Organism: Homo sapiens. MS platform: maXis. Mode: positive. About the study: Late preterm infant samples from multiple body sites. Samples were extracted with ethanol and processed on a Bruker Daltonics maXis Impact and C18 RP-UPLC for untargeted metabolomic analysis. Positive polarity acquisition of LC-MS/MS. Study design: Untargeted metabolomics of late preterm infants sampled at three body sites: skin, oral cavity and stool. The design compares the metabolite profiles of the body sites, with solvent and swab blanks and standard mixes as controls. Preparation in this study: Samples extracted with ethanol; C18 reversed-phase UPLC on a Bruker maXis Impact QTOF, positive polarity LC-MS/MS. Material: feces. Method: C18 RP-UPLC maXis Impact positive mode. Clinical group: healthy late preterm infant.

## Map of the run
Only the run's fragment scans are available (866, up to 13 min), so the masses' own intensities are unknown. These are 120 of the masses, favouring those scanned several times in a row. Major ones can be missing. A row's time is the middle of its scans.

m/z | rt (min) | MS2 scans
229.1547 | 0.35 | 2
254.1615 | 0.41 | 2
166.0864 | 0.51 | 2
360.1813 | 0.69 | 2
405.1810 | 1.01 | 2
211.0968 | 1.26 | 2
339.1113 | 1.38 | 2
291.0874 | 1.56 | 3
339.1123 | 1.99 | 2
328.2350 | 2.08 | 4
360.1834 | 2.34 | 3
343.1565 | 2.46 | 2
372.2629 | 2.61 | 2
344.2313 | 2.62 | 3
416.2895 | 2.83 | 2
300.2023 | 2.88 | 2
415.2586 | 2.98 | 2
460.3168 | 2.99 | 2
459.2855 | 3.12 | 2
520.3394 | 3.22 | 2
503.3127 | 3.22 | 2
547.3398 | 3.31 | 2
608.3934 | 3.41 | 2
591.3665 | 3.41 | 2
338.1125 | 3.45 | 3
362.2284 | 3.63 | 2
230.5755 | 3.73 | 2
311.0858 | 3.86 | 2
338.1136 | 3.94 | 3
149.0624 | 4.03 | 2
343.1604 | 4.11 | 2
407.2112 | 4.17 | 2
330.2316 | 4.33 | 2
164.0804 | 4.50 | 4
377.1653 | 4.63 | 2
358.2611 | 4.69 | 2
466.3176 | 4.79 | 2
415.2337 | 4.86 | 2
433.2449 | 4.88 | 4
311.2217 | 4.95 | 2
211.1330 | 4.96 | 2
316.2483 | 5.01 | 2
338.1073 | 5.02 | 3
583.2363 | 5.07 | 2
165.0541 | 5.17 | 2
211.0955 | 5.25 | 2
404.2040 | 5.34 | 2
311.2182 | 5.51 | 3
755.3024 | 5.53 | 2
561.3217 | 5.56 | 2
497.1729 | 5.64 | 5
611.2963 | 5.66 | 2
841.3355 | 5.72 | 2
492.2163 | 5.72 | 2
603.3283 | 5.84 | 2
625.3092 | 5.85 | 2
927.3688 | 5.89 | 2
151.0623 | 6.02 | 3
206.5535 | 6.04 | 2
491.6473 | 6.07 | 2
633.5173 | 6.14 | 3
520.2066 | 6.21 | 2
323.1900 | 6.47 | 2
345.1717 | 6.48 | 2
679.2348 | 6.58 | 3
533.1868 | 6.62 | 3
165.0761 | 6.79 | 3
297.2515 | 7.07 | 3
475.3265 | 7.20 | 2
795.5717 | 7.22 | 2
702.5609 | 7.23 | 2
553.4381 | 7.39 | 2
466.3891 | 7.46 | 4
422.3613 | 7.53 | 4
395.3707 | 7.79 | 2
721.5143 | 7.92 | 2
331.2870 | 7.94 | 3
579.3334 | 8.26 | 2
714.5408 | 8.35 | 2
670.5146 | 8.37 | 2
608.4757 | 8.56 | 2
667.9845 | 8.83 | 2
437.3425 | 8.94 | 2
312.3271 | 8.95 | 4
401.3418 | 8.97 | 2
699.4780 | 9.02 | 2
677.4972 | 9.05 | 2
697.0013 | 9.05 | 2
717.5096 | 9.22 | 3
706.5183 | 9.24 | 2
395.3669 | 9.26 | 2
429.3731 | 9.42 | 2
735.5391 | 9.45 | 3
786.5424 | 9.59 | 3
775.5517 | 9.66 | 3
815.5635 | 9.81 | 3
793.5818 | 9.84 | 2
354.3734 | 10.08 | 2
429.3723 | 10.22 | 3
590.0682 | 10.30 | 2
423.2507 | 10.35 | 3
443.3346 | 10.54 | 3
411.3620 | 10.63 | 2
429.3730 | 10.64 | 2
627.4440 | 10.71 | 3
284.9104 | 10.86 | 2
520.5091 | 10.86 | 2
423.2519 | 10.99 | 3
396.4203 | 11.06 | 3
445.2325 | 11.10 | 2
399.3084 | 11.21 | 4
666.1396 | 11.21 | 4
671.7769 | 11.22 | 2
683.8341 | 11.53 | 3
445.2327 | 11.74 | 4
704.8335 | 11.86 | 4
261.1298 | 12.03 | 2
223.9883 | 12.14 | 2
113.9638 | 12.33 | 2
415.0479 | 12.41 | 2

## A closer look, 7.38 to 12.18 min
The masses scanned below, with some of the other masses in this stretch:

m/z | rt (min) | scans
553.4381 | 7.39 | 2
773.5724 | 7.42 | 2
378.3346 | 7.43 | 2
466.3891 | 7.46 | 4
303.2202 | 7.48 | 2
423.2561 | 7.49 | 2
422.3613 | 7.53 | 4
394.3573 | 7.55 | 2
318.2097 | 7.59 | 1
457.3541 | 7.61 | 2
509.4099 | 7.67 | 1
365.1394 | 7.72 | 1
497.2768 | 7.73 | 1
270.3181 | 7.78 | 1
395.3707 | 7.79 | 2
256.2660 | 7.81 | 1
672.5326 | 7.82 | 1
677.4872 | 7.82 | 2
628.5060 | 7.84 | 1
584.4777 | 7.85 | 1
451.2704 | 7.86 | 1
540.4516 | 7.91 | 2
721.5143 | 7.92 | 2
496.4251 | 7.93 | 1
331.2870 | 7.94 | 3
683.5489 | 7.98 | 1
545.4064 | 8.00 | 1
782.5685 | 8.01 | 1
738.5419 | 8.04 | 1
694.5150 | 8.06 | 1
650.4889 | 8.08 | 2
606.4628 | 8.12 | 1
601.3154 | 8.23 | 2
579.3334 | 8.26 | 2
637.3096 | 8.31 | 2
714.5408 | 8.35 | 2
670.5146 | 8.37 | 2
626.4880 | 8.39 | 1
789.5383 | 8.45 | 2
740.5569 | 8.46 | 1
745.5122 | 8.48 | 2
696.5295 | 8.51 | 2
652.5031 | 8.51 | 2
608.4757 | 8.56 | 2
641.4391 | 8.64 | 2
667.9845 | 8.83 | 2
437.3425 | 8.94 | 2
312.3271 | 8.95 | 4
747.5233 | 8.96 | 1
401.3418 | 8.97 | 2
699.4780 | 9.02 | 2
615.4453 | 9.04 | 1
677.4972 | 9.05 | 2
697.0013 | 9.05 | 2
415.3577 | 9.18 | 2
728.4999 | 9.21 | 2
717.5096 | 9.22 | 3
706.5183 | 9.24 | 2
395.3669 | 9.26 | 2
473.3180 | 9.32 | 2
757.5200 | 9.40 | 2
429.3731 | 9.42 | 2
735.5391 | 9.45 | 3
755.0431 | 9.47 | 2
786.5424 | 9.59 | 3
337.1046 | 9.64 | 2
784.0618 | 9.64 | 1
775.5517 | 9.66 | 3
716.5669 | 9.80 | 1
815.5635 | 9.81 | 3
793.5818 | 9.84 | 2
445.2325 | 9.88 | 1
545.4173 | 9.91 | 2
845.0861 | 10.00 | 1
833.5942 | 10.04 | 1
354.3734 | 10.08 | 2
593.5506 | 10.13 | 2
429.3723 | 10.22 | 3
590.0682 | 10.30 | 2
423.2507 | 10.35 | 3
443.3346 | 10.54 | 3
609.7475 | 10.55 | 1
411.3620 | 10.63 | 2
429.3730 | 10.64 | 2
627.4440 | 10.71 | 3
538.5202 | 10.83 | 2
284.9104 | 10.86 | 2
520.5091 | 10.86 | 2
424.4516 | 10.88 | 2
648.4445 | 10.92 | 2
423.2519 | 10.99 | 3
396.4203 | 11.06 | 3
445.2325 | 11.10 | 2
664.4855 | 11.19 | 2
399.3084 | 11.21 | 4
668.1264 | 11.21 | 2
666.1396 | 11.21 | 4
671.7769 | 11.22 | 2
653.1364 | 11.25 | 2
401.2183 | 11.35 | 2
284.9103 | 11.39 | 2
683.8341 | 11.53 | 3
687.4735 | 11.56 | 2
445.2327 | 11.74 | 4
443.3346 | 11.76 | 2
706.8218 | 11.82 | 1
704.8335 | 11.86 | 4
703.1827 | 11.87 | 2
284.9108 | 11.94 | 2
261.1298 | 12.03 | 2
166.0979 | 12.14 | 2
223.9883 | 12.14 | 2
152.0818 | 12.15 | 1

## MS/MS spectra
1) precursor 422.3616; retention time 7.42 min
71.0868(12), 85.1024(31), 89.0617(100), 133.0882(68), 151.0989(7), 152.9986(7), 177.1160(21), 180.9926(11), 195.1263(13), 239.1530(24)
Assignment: Small ions: 89.0617 C4H9O2+, 85.1024 C6H13+, 71.0868 C5H11+. No formula scored well. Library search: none.

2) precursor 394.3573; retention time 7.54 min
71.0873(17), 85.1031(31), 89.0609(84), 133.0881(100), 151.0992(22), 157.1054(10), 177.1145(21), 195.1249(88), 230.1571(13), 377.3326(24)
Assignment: Composition C21H48NO5+; not identified further. Likely class: Organooxygen compounds.
Fragment ions: 195.1249: C8H19O5+; 85.1031: C6H13+; 71.0873: C5H11+

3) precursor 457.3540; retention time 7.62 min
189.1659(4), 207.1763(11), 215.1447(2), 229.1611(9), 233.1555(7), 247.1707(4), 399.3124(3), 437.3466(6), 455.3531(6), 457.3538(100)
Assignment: Ion formula probably C24H50NaO6+. Another ion of the same compound would help confirm this.

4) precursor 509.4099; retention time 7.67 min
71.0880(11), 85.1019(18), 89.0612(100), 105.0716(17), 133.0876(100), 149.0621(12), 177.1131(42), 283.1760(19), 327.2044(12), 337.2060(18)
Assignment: Likely formula C27H56O8 ([M+H]+, ion C27H57O8+). Likely class: Organooxygen compounds. A better scan would help confirm this.
Fragment ions: 327.2044: C14H31O8+; 283.1760: C12H27O7+; 105.0716: C8H9+; 85.1019: C6H13+
Possible structures for C27H56O8 [M+H]+ (probability): CCCCCCCCCCCCCOCCOCCOCCOCCOCCOCCOCCO, p=0.10; CC(C)CCCCCCCCCCOCCOCCOCCOCCOCCOCCOCCO, p=0.08; something else, p=0.82

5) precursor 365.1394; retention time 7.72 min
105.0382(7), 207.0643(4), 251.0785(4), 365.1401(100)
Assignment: Ion formula probably C20H22NaO5+. A better scan would help confirm this.

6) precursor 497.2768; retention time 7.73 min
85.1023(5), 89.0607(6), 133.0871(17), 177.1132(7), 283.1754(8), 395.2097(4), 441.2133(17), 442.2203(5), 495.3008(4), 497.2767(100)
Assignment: Ion formula probably C24H42NaO9+. A better scan would help confirm this.
Fragment ions: 497.2767: precursor; 441.2133: C20H34NaO9+ (C4H8 lost); 283.1754: C12H27O7+; 177.1132: C8H17O4+; 133.0871: C6H13O3+; 89.0607: C4H9O2+; 85.1023: C6H13+

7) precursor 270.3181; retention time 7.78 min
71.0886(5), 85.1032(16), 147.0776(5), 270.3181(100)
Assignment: Composition C18H40N+; not identified further. Likely class: Organonitrogen compounds. A better scan would help confirm this.
Fragment ions: 270.3181: precursor; 85.1032: C6H13+

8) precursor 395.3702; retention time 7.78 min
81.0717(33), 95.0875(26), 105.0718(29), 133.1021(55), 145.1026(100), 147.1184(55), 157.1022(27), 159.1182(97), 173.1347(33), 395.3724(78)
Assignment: Likely formula C29H50O2 ([M+H-2H2O]+, ion C29H47+). Likely class: Steroids and steroid derivatives.
Fragment ions: 395.3724: precursor; 173.1347: C13H17+; 159.1182: C12H15+; 157.1022: C12H13+; 147.1184: C11H15+; 145.1026: C11H13+; 133.1021: C10H13+; 105.0718: C8H9+; 95.0875: C7H11+; 81.0717: C6H9+

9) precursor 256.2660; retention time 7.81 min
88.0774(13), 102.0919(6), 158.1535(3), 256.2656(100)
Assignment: Likely formula C16H33NO ([M+H]+, ion C16H34NO+).
Fragment ions: 256.2656: precursor; 158.1535: C9H20NO+ (C7H14 lost); 102.0919: C5H12NO+; 88.0774: C4H10NO+

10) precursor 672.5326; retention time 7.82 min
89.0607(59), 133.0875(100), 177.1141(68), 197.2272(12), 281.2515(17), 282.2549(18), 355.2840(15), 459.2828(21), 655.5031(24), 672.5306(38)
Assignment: Ion formula probably C34H74NO11+. A better scan would help confirm this.
Fragment ions: 672.5306: precursor; 655.5031: C34H71O11+ (NH3 lost); 459.2828: C20H43O11+; 355.2840: C21H39O4+; 281.2515: C18H33O2+; 197.2272: C14H29+; 177.1141: C8H17O4+; 133.0875: C6H13O3+; 89.0607: C4H9O2+
Possible structures for C34H70O11 [M+NH4]+ (probability): CCCCCCCCCCCCCCOCCOCCOCCOCCOCCOCCOCCOCCOCCOCCO, p=0.25; CCCCCCCCOCCOCCOCCOCCOCCOCCOCCOCCOCCOCCOCCCCCC, p=0.10; CCCCCCCOCCOCCOCCOCCOCCOCCOCCOCCOCCOCCOCCCCCCC, p=0.03; something else, p=0.62

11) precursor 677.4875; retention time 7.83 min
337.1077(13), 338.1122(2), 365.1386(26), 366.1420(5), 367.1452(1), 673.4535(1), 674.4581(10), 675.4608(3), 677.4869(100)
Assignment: Ion formula probably C34H70NaO11+. Another ion of the same compound would help confirm this.

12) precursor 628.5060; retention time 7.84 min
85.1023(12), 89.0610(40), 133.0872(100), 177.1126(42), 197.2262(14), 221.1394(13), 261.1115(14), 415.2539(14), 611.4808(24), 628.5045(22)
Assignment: Ion formula probably C32H70NO10+. A better scan would help confirm this.
Fragment ions: 628.5045: precursor; 611.4808: C32H67O10+ (NH3 lost); 415.2539: C18H39O10+; 221.1394: C10H21O5+; 197.2262: C14H29+; 177.1126: C8H17O4+; 133.0872: C6H13O3+; 89.0610: C4H9O2+; 85.1023: C6H13+
Possible structures for C32H66O10 [M+NH4]+ (probability): CCCCCCCCCCCCCCOCCOCCOCCOCCOCCOCCOCCOCCOCCO, p=0.30; CCCCCCCCOCCOCCOCCOCCOCCOCCOCCOCCOCCOCCCCCC, p=0.04; CCCCCCCOCCOCCOCCOCCOCCOCCOCCOCCOCCOCCCCCCC, p=0.03; something else, p=0.63

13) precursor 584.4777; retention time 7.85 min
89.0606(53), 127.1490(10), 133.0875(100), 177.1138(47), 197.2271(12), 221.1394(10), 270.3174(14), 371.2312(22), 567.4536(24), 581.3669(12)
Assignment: Likely formula C30H62O9 ([M+NH4]+, ion C30H66NO9+). A better scan would help confirm this.
Fragment ions: 567.4536: C30H63O9+ (NH3 lost); 371.2312: C16H35O9+; 270.3174: C18H40N+; 221.1394: C10H21O5+; 197.2271: C14H29+; 177.1138: C8H17O4+; 133.0875: C6H13O3+; 127.1490: C9H19+; 89.0606: C4H9O2+
Possible structures for C30H62O9 [M+NH4]+ (probability): CCCCCCCCCCCCCCOCCOCCOCCOCCOCCOCCOCCOCCO, p=0.42; something else, p=0.58

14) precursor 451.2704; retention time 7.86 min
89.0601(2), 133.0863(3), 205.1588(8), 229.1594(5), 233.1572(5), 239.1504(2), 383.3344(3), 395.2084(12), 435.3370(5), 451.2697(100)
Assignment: Ion formula probably C23H40NaO7+. Another ion of the same compound would help confirm this.
Fragment ions: 451.2697: precursor; 395.2084: C19H32NaO7+ (C4H8 lost); 239.1504: C10H23O6+; 133.0863: C6H13O3+; 89.0601: C4H9O2+

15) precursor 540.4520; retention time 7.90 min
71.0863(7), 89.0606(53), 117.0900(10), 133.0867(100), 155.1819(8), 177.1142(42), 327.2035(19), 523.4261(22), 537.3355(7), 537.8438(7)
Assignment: [M+NH4]+ of C28H58O8; a weak lead is CCCCCCCCCCCCCCOCCOCCOCCOCCOCCOCCOCCO or something close to it. A better scan would help confirm this.
Fragment ions: 523.4261: C28H59O8+ (NH3 lost); 327.2035: C14H31O8+; 117.0900: C6H13O2+; 71.0863: C5H11+

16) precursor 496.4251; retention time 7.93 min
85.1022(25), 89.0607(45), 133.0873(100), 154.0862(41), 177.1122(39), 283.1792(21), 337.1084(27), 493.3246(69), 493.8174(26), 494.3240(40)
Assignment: Ion formula probably C26H58NO7+. A better scan would help confirm this.
Fragment ions: 283.1792: C12H27O7+; 154.0862: C8H12NO2+; 85.1022: C6H13+

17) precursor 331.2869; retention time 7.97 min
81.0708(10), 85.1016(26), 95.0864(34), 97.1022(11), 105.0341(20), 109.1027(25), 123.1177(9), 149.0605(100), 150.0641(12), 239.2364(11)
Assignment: Ion formula probably C19H39O4+. A better scan would help confirm this.

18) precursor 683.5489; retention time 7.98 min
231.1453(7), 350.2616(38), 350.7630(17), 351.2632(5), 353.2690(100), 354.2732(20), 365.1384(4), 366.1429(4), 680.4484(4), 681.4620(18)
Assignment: Composition C38H76NaO8+; not identified further. A better scan would help confirm this.

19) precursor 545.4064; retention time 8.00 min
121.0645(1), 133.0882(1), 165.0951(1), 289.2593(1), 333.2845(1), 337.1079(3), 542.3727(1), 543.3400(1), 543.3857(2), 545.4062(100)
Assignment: Ion formula probably C28H58NaO8+. Another ion of the same compound would help confirm this.

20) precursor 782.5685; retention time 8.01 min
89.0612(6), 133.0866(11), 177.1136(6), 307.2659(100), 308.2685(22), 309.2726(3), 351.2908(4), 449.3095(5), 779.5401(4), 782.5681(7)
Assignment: Likely the lipid PC 34:1 (C42H82NO8P, [M+Na]+). Another ion of the same compound would help confirm this.
Fragment ions: 782.5681: precursor; 307.2659: C20H35O2+

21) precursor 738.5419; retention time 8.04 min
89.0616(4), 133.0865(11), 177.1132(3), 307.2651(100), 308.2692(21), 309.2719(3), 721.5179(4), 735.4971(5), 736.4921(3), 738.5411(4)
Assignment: [M+NH4]+ of C38H72O12; a weak lead is CCCCCC=CCC=CCCCCCCCC(=O)OCCOCCOCCOCCOCCOCCOCCOCCOCCOCCO or something close to it. A better scan would help confirm this.
Fragment ions: 738.5411: precursor; 307.2651: C20H35O2+; 133.0865: C6H13O3+

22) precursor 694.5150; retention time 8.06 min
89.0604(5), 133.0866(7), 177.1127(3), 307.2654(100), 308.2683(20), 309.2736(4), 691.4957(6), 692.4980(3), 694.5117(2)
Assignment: Ion formula probably C34H73NNaO11+. Another ion of the same compound would help confirm this.
Fragment ions: 694.5117: precursor; 307.2654: C20H35O2+; 133.0866: C6H13O3+; 89.0604: C4H9O2+

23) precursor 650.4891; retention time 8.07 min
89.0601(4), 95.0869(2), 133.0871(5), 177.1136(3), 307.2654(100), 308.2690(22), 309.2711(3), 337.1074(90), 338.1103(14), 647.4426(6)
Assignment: Ion formula probably C32H69NNaO10+. Another ion of the same compound would help confirm this.

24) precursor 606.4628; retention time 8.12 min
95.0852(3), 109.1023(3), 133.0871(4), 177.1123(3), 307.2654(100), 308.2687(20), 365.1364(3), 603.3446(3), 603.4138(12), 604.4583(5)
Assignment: Likely formula C32H60O9 ([M+NH4]+, ion C32H64NO9+).
Fragment ions: 307.2654: C20H35O2+
Possible structures for C32H60O9 [M+NH4]+ (probability): CCCCCC=CCC=CCCCCCCCC(=O)OCCOCCOCCOCCOCCOCCOCCO (in silico), p=0.21; something else, p=0.79

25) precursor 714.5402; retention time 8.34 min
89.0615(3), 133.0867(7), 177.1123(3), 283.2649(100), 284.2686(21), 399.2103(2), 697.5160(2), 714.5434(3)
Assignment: [M+NH4]+ of C36H72O12; probably CCCCCCCCCCCCCCCC(=O)OCCOCCOCCOCCOCCOCCOCCOCCOCCOCCO or a near isomer. Likely class: Fatty Acyls.
Fragment ions: 714.5434: precursor; 283.2649: C18H35O2+; 133.0867: C6H13O3+

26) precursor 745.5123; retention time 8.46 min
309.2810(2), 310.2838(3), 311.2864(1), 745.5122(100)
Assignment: Likely formula C38H74O12 ([M+Na]+, ion C38H74NaO12+). Another ion of the same compound would help confirm this.
Fragment ions: 745.5122: precursor; 309.2810: C20H37O2+

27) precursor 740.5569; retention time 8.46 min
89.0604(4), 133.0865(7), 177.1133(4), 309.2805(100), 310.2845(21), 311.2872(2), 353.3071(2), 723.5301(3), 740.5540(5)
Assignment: Elutes with scan 26, and the two masses fit one molecule, C38H74O12, as [M+Na]+ there and [M+NH4]+ here. That would make the ion C38H78NO12+.
Fragment ions: 740.5540: precursor; 309.2805: C20H37O2+; 133.0865: C6H13O3+
Possible structures for C38H74O12 [M+NH4]+ (probability): CCCCCCCCC=CCCCCCCCC(=O)OCCOCCOCCOCCOCCOCCOCCOCCOCCOCCO (in silico), p=0.22; something else, p=0.78

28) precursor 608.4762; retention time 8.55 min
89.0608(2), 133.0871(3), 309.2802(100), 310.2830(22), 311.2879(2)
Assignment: Likely formula C32H62O9 ([M+NH4]+, ion C32H66NO9+). Likely class: Fatty Acyls.
Fragment ions: 309.2802: C20H37O2+
Possible structures for C32H62O9 [M+NH4]+ (probability): CCCCCCCCC=CCCCCCCCC(=O)OCCOCCOCCOCCOCCOCCOCCO (in silico), p=0.17; something else, p=0.83

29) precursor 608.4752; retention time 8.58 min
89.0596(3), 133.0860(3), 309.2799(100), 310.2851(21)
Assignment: Likely formula C32H62O9 ([M+NH4]+, ion C32H66NO9+). Likely class: Fatty Acyls.
Fragment ions: 309.2799: C20H37O2+
Possible structures for C32H62O9 [M+NH4]+ (probability): CCCCCCCCC=CCCCCCCCC(=O)OCCOCCOCCOCCOCCOCCOCCO (in silico), p=0.17; something else, p=0.83

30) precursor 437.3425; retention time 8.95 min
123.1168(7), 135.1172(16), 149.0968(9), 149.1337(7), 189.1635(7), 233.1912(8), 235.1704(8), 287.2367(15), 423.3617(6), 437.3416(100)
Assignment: Composition C30H45O2+; not identified further. Likely class: Prenol lipids.
Fragment ions: 437.3416: precursor; 287.2367: C20H31O+; 235.1704: C15H23O2+; 233.1912: C16H25O+; 189.1635: C14H21+; 149.1337: C11H17+; 149.0968: C10H13O+; 135.1172: C10H15+; 123.1168: C9H15+
Possible structures for C30H44O2 [M+H]+ (probability): CC1CCC2(C)CCC3(C)C(=CC(=O)C4C5(C)C=CC(=O)C(C)(C)C5CCC43C)C2C1C (in silico), p=0.13; CC1(C)CCC2(C)CCC3(C)C(=CC(=O)C4C5(C)C=CC(=O)C(C)(C)C5CCC43C)C2C1 (in silico), p=0.07; something else, p=0.80

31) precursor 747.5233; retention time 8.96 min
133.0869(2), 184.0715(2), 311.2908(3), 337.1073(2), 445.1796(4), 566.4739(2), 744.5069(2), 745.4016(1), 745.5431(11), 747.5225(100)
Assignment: Composition C38H76NaO12+; not identified further. Another ion of the same compound would help confirm this.

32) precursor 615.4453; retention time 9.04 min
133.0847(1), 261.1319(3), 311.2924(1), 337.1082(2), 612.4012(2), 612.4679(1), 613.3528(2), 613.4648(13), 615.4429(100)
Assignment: Composition C32H64NaO9+; not identified further. Another ion of the same compound would help confirm this.

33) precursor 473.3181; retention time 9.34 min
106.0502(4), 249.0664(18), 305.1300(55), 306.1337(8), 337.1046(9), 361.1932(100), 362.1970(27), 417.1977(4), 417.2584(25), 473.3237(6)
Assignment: Likely formula C29H45O3P ([M+H]+, ion C29H46O3P+). Likely class: Benzene and substituted derivatives.
Fragment ions: 473.3237: precursor; 417.2584: C25H38O3P+ (C4H8 lost); 361.1932: C21H30O3P+; 305.1300: C17H22O3P+; 249.0664: C13H14O3P+
Possible structures for C29H45O3P [M+H]+ (probability): CC(C)(C)c1ccc(OP(C)(=O)Oc2ccc(C(C)(C)C)cc2C(C)(C)C)c(C(C)(C)C)c1, p=0.25; bis(2,4-ditert-butylphenyl) methyl phosphite, COP(Oc1ccc(C(C)(C)C)cc1C(C)(C)C)Oc1ccc(C(C)(C)C)cc1C(C)(C)C, p=0.14; Cc1cc(C(C)(C)C)c(OP(O)Oc2ccc(C(C)(C)C)cc2C(C)(C)C)c(C(C)(C)C)c1, p=0.11; something else, p=0.50

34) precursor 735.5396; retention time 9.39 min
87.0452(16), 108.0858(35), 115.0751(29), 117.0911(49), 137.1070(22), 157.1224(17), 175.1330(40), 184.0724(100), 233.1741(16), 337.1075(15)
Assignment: Composition C42H76N2O6P+; not identified further.
Fragment ions: 184.0724: C5H15NO4P+; 175.1330: C9H19O3+; 157.1224: C9H17O2+; 137.1070: C8H13N2+; 117.0911: C6H13O2+; 115.0751: C6H11O2+; 87.0452: C4H7O2+

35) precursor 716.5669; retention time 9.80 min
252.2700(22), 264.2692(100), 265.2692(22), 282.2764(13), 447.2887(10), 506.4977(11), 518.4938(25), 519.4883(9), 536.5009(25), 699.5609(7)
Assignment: C40H77NO9, [M+H]+: HexCer 34:1;O3 or an isomer (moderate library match). Compound class: hexosylceramide.
Fragment ions: 536.5009: C34H66NO3+; 264.2692: C18H34N+; 252.2700: C17H34N+

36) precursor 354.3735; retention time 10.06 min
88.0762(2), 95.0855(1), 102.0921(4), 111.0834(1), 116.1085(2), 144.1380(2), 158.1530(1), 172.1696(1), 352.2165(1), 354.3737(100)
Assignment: Likely formula C23H47NO ([M+H]+, ion C23H48NO+). Likely class: Fatty Acyls.
Fragment ions: 354.3737: precursor; 172.1696: C10H22NO+; 158.1530: C9H20NO+; 144.1380: C8H18NO+; 116.1085: C6H14NO+; 102.0921: C5H12NO+; 95.0855: C7H11+; 88.0762: C4H10NO+
Possible structures for C23H47NO [M+H]+ (probability): tricosanamide, CCCCCCCCCCCCCCCCCCCCCCC(N)=O, p=0.08; N,N-dimethylhenicosanamide, CCCCCCCCCCCCCCCCCCCCC(=O)N(C)C, p=0.03; something else, p=0.89

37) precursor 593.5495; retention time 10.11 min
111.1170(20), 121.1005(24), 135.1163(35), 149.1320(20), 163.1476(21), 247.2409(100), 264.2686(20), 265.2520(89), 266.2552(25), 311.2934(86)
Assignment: Composition C38H73O4+; not identified further. Likely class: Fatty Acyls.
Fragment ions: 311.2934: C20H39O2+; 265.2520: C18H33O+; 247.2409: C18H31+; 163.1476: C12H19+; 149.1320: C11H17+; 135.1163: C10H15+; 121.1005: C9H13+; 111.1170: C8H15+

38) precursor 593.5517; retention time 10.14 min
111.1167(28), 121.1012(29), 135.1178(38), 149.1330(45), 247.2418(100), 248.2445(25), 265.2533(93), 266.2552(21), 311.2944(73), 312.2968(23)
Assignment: Composition C38H73O4+; not identified further. Likely class: Fatty Acyls.
Fragment ions: 311.2944: C20H39O2+; 265.2533: C18H33O+; 247.2418: C18H31+; 149.1330: C11H17+; 135.1178: C10H15+; 121.1012: C9H13+; 111.1167: C8H15+

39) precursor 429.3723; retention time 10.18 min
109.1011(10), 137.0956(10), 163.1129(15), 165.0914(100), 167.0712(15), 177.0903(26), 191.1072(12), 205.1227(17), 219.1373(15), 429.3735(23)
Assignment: Composition C29H49O2+; not identified further. Likely class: Prenol lipids.
Fragment ions: 429.3735: precursor; 219.1373: C14H19O2+; 205.1227: C13H17O2+; 191.1072: C12H15O2+; 177.0903: C11H13O2+; 165.0914: C10H13O2+; 163.1129: C11H15O+; 137.0956: C9H13O+; 109.1011: C8H13+
Possible structures (probability): Cc1c(C)c2c(c(C)c1O)C=CC(C)(CCCC(C)CCCC(C)CCCC(C)C)O2 as [M+H]+, p=0.12; Tocopherylquinone, CC1=C(C)C(=O)C(CCC(C)(O)CCCC(C)CCCC(C)CCCC(C)C)=C(C)C1=O as [M+H-H2O]+, p=0.09; Cc1c(C)c2c(c(C)c1O)CCC(C)(CCCC(C)CCCC(C)CCCC(C)(C)O)O2 as [M+H-H2O]+, p=0.04; 13-hydroxy-alpha-tocopherol, Cc1c(C)c2c(c(C)c1O)CCC(C)(CCCC(C)CCCC(C)CCCC(C)CO)O2 as [M+H-H2O]+, p=0.03; something else, p=0.72

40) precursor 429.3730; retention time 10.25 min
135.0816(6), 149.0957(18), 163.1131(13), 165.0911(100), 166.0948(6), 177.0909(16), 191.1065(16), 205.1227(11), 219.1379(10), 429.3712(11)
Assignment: Composition C29H49O2+; not identified further. Likely class: Prenol lipids.
Fragment ions: 429.3712: precursor; 219.1379: C14H19O2+; 205.1227: C13H17O2+; 191.1065: C12H15O2+; 177.0909: C11H13O2+; 165.0911: C10H13O2+; 163.1131: C11H15O+; 149.0957: C10H13O+; 135.0816: C9H11O+
Possible structures for C29H48O2 [M+H]+ (probability): Cc1c(C)c2c(c(C)c1O)CCC(C)(C=CCC(C)CCCC(C)CCCC(C)C)O2, p=0.26; something else, p=0.74

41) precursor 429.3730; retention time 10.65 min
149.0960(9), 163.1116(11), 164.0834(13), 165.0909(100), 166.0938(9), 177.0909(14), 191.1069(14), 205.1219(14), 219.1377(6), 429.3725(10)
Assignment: Composition C29H49O2+; not identified further. Likely class: Prenol lipids.
Fragment ions: 429.3725: precursor; 219.1377: C14H19O2+; 205.1219: C13H17O2+; 191.1069: C12H15O2+; 177.0909: C11H13O2+; 165.0909: C10H13O2+; 163.1116: C11H15O+; 149.0960: C10H13O+
Possible structures (probability): Cc1c(C)c2c(c(C)c1O)C=CC(C)(CCCC(C)CCCC(C)CCCC(C)C)O2 as [M+H]+, p=0.12; Tocopherylquinone, CC1=C(C)C(=O)C(CCC(C)(O)CCCC(C)CCCC(C)CCCC(C)C)=C(C)C1=O as [M+H-H2O]+, p=0.09; Cc1c(C)c2c(c(C)c1O)CCC(C)(CCCC(C)CCCC(C)CCCC(C)(C)O)O2 as [M+H-H2O]+, p=0.04; 13-hydroxy-alpha-tocopherol, Cc1c(C)c2c(c(C)c1O)CCC(C)(CCCC(C)CCCC(C)CCCC(C)CO)O2 as [M+H-H2O]+, p=0.03; something else, p=0.72

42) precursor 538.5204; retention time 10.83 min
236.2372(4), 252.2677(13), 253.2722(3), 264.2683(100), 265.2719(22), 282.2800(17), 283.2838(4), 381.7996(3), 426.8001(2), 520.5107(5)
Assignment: Level 3: Cer 18:1;O2/16:0 | C34H67NO3 | [M+H]+. Double-bond positions are not determined.
Fragment ions: 520.5107: C34H66NO2+ (H2O lost); 282.2800: C18H36NO+; 264.2683: C18H34N+; 252.2677: C17H34N+

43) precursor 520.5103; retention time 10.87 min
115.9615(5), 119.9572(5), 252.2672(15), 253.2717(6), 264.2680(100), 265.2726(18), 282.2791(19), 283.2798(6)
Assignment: Elutes with scan 42, and the two masses fit one molecule, C34H67NO3, as [M+H]+ there and [M+H-H2O]+ here. Level 3: Cer 18:1;O2/16:0 | C34H67NO3 | [M+H-H2O]+.
Fragment ions: 282.2791: C18H36NO+; 264.2680: C18H34N+; 252.2672: C17H34N+

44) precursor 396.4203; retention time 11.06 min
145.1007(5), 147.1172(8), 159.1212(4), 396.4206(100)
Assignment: Ion formula probably C26H54NO+. A better scan would help confirm this.

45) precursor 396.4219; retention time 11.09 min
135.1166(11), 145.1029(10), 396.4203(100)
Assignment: Ion formula probably C26H54NO+. A better scan would help confirm this.
Fragment ions: 396.4203: precursor; 135.1166: C10H15+

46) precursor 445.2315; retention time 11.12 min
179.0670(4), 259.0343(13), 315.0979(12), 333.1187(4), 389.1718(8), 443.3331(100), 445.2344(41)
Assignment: Ion formula probably C20H39NaO7P+. Much of the strong signal is not assigned to this ion.

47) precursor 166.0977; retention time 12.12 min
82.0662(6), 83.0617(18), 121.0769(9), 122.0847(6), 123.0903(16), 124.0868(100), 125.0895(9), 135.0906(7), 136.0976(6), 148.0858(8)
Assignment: Likely formula C8H11N3O ([M+H]+, ion C8H12N3O+). Likely class: Organonitrogen compounds.
Fragment ions: 148.0858: C8H10N3+ (H2O lost); 124.0868: C6H10N3+ (C2H2O lost); 123.0903: C7H11N2+ (HNCO lost); 121.0769: C7H9N2+ (CH3NO lost); 83.0617: C4H7N2+ (C4H5NO lost); 82.0662: C5H8N+ (C3H4N2O lost)
Possible structures for C8H11N3O [M+H]+ (probability): N-(4,6-dimethylpyrimidin-2-yl)acetamide, CC(=O)Nc1nc(C)cc(C)n1, p=0.05; N-(2,5-dimethylpyrimidin-4-yl)acetamide, CC(=O)Nc1nc(C)ncc1C (in silico), p=0.05; something else, p=0.90

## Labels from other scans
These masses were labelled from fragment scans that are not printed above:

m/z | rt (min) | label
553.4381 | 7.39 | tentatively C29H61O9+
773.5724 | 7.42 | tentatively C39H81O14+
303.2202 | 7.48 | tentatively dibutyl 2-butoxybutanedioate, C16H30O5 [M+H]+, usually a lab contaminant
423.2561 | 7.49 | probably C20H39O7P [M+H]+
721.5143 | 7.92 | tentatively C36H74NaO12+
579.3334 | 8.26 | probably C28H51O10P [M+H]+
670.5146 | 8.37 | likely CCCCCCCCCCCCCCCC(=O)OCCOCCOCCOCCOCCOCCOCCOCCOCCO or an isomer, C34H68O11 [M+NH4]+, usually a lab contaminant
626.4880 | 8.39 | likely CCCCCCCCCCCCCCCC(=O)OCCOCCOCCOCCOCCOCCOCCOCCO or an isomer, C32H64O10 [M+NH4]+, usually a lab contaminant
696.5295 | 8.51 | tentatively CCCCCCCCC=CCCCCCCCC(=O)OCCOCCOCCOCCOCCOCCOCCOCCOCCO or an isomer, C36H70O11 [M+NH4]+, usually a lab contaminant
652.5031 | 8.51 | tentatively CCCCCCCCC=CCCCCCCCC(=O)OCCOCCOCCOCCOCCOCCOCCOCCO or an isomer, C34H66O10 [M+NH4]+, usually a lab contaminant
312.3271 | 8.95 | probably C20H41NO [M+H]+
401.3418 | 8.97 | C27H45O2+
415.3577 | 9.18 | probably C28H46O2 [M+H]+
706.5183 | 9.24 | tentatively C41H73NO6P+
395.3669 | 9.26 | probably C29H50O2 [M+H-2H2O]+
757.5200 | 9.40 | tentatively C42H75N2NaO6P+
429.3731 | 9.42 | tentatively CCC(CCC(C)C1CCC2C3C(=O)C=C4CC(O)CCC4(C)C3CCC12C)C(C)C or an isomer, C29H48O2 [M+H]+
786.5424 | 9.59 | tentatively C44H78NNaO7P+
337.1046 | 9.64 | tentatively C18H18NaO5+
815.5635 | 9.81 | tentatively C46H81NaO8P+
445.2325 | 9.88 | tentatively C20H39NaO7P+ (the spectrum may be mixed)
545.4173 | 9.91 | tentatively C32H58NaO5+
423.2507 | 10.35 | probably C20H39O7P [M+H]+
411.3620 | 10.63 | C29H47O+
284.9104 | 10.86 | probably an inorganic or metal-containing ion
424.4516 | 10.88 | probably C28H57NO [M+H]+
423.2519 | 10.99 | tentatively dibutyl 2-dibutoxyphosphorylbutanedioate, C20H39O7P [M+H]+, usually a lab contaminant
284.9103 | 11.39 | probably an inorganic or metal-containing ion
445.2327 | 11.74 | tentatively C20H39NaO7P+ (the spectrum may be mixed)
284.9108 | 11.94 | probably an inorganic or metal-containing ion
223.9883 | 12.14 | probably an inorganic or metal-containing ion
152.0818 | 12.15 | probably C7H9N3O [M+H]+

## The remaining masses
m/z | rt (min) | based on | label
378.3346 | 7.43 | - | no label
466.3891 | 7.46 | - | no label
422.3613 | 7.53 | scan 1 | no label
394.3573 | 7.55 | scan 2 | C21H48NO5+
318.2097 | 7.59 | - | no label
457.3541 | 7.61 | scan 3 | tentatively C24H50NaO6+
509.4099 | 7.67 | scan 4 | probably C27H56O8 [M+H]+
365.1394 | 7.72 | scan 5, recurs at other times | tentatively C20H22NaO5+ (perhaps background, or a peak's tail)
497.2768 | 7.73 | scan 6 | tentatively C24H42NaO9+
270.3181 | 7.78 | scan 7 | probably C18H40N+
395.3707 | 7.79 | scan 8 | probably C29H50O2 [M+H-2H2O]+
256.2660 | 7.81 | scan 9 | probably C16H33NO [M+H]+
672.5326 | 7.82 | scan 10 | tentatively C34H74NO11+, in a PEG-type series, so probably a contaminant
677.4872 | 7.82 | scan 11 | tentatively C34H70NaO11+
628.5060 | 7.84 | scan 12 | tentatively C32H70NO10+, in a PEG-type series, so probably a contaminant
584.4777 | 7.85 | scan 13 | probably C30H62O9 [M+NH4]+, in a PEG-type series, so probably a contaminant
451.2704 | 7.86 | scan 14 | tentatively C23H40NaO7+
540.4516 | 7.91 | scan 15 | tentatively CCCCCCCCCCCCCCOCCOCCOCCOCCOCCOCCOCCO or an isomer, C28H58O8 [M+NH4]+, usually a lab contaminant
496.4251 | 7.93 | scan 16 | tentatively C26H58NO7+, in a PEG-type series, so probably a contaminant
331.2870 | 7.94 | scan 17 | tentatively C19H39O4+
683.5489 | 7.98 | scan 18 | probably C38H76NaO8+
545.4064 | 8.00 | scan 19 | tentatively C28H58NaO8+
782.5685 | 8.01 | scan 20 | likely PC 34:1, C42H82NO8P [M+Na]+
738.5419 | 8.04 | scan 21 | tentatively CCCCCC=CCC=CCCCCCCCC(=O)OCCOCCOCCOCCOCCOCCOCCOCCOCCOCCO or an isomer, C38H72O12 [M+NH4]+, usually a lab contaminant
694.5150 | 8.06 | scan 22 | tentatively C34H73NNaO11+
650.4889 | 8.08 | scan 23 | tentatively C32H69NNaO10+
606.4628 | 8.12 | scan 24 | probably C32H60O9 [M+NH4]+
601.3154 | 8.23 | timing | probably [M+Na]+ of the molecule that gives 579.3334 (C28H51O10P)
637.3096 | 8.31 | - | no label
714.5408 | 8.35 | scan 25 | likely CCCCCCCCCCCCCCCC(=O)OCCOCCOCCOCCOCCOCCOCCOCCOCCOCCO or an isomer, C36H72O12 [M+NH4]+, usually a lab contaminant
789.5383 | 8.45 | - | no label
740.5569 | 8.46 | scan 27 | probably C38H74O12 [M+NH4]+
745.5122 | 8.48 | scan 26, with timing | probably [M+Na]+ of the molecule that gives 740.5569 (C38H74O12)
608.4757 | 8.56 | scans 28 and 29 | probably C32H62O9 [M+NH4]+
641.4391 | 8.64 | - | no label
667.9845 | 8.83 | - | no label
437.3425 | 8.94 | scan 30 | C30H45O2+
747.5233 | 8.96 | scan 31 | probably C38H76NaO12+
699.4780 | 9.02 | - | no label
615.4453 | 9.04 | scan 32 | probably C32H64NaO9+
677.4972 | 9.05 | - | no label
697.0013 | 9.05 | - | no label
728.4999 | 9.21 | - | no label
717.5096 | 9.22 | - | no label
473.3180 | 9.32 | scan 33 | probably C29H45O3P [M+H]+
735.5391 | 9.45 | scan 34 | C42H76N2O6P+
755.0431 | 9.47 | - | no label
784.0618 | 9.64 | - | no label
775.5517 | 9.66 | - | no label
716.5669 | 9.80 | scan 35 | tentatively HexCer 34:1;O3 or an isomer, C40H77NO9 [M+H]+
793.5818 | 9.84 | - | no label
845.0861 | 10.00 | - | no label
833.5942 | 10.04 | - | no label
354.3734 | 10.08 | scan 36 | probably C23H47NO [M+H]+
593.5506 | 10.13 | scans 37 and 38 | C38H73O4+
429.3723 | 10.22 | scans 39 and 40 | C29H49O2+
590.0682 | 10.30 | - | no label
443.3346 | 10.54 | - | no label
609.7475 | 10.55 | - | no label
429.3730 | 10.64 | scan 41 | C29H49O2+
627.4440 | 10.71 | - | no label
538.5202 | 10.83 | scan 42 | Cer 18:1;O2/16:0, C34H67NO3 [M+H]+
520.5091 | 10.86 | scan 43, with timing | probably [M+H-H2O]+ of the molecule that gives 538.5202 (Cer 18:1;O2/16:0)
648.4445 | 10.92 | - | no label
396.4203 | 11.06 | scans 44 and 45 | tentatively C26H54NO+
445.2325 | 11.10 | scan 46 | tentatively C20H39NaO7P+ (the spectrum may be mixed)
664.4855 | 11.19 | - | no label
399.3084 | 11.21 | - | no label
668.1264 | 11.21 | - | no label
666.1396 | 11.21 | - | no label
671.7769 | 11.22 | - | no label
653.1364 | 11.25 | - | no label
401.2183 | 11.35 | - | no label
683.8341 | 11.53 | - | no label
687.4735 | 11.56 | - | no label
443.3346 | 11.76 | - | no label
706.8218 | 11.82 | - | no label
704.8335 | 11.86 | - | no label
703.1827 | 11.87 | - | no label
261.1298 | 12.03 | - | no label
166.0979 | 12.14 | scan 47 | probably C8H11N3O [M+H]+

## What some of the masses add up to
- At 8.26 min, 2 masses probably come from one molecule, C28H51O10P: 579.3334 [M+H]+ and 601.3154 [M+Na]+.
- At 8.46 min, 2 masses probably come from one molecule, C38H74O12: 740.5569 [M+NH4]+ and 745.5122 [M+Na]+.
- At 10.83 min, 2 masses probably come from one molecule, Cer 18:1;O2/16:0 (C34H67NO3): 538.5202 [M+H]+ and 520.5091 [M+H-H2O]+.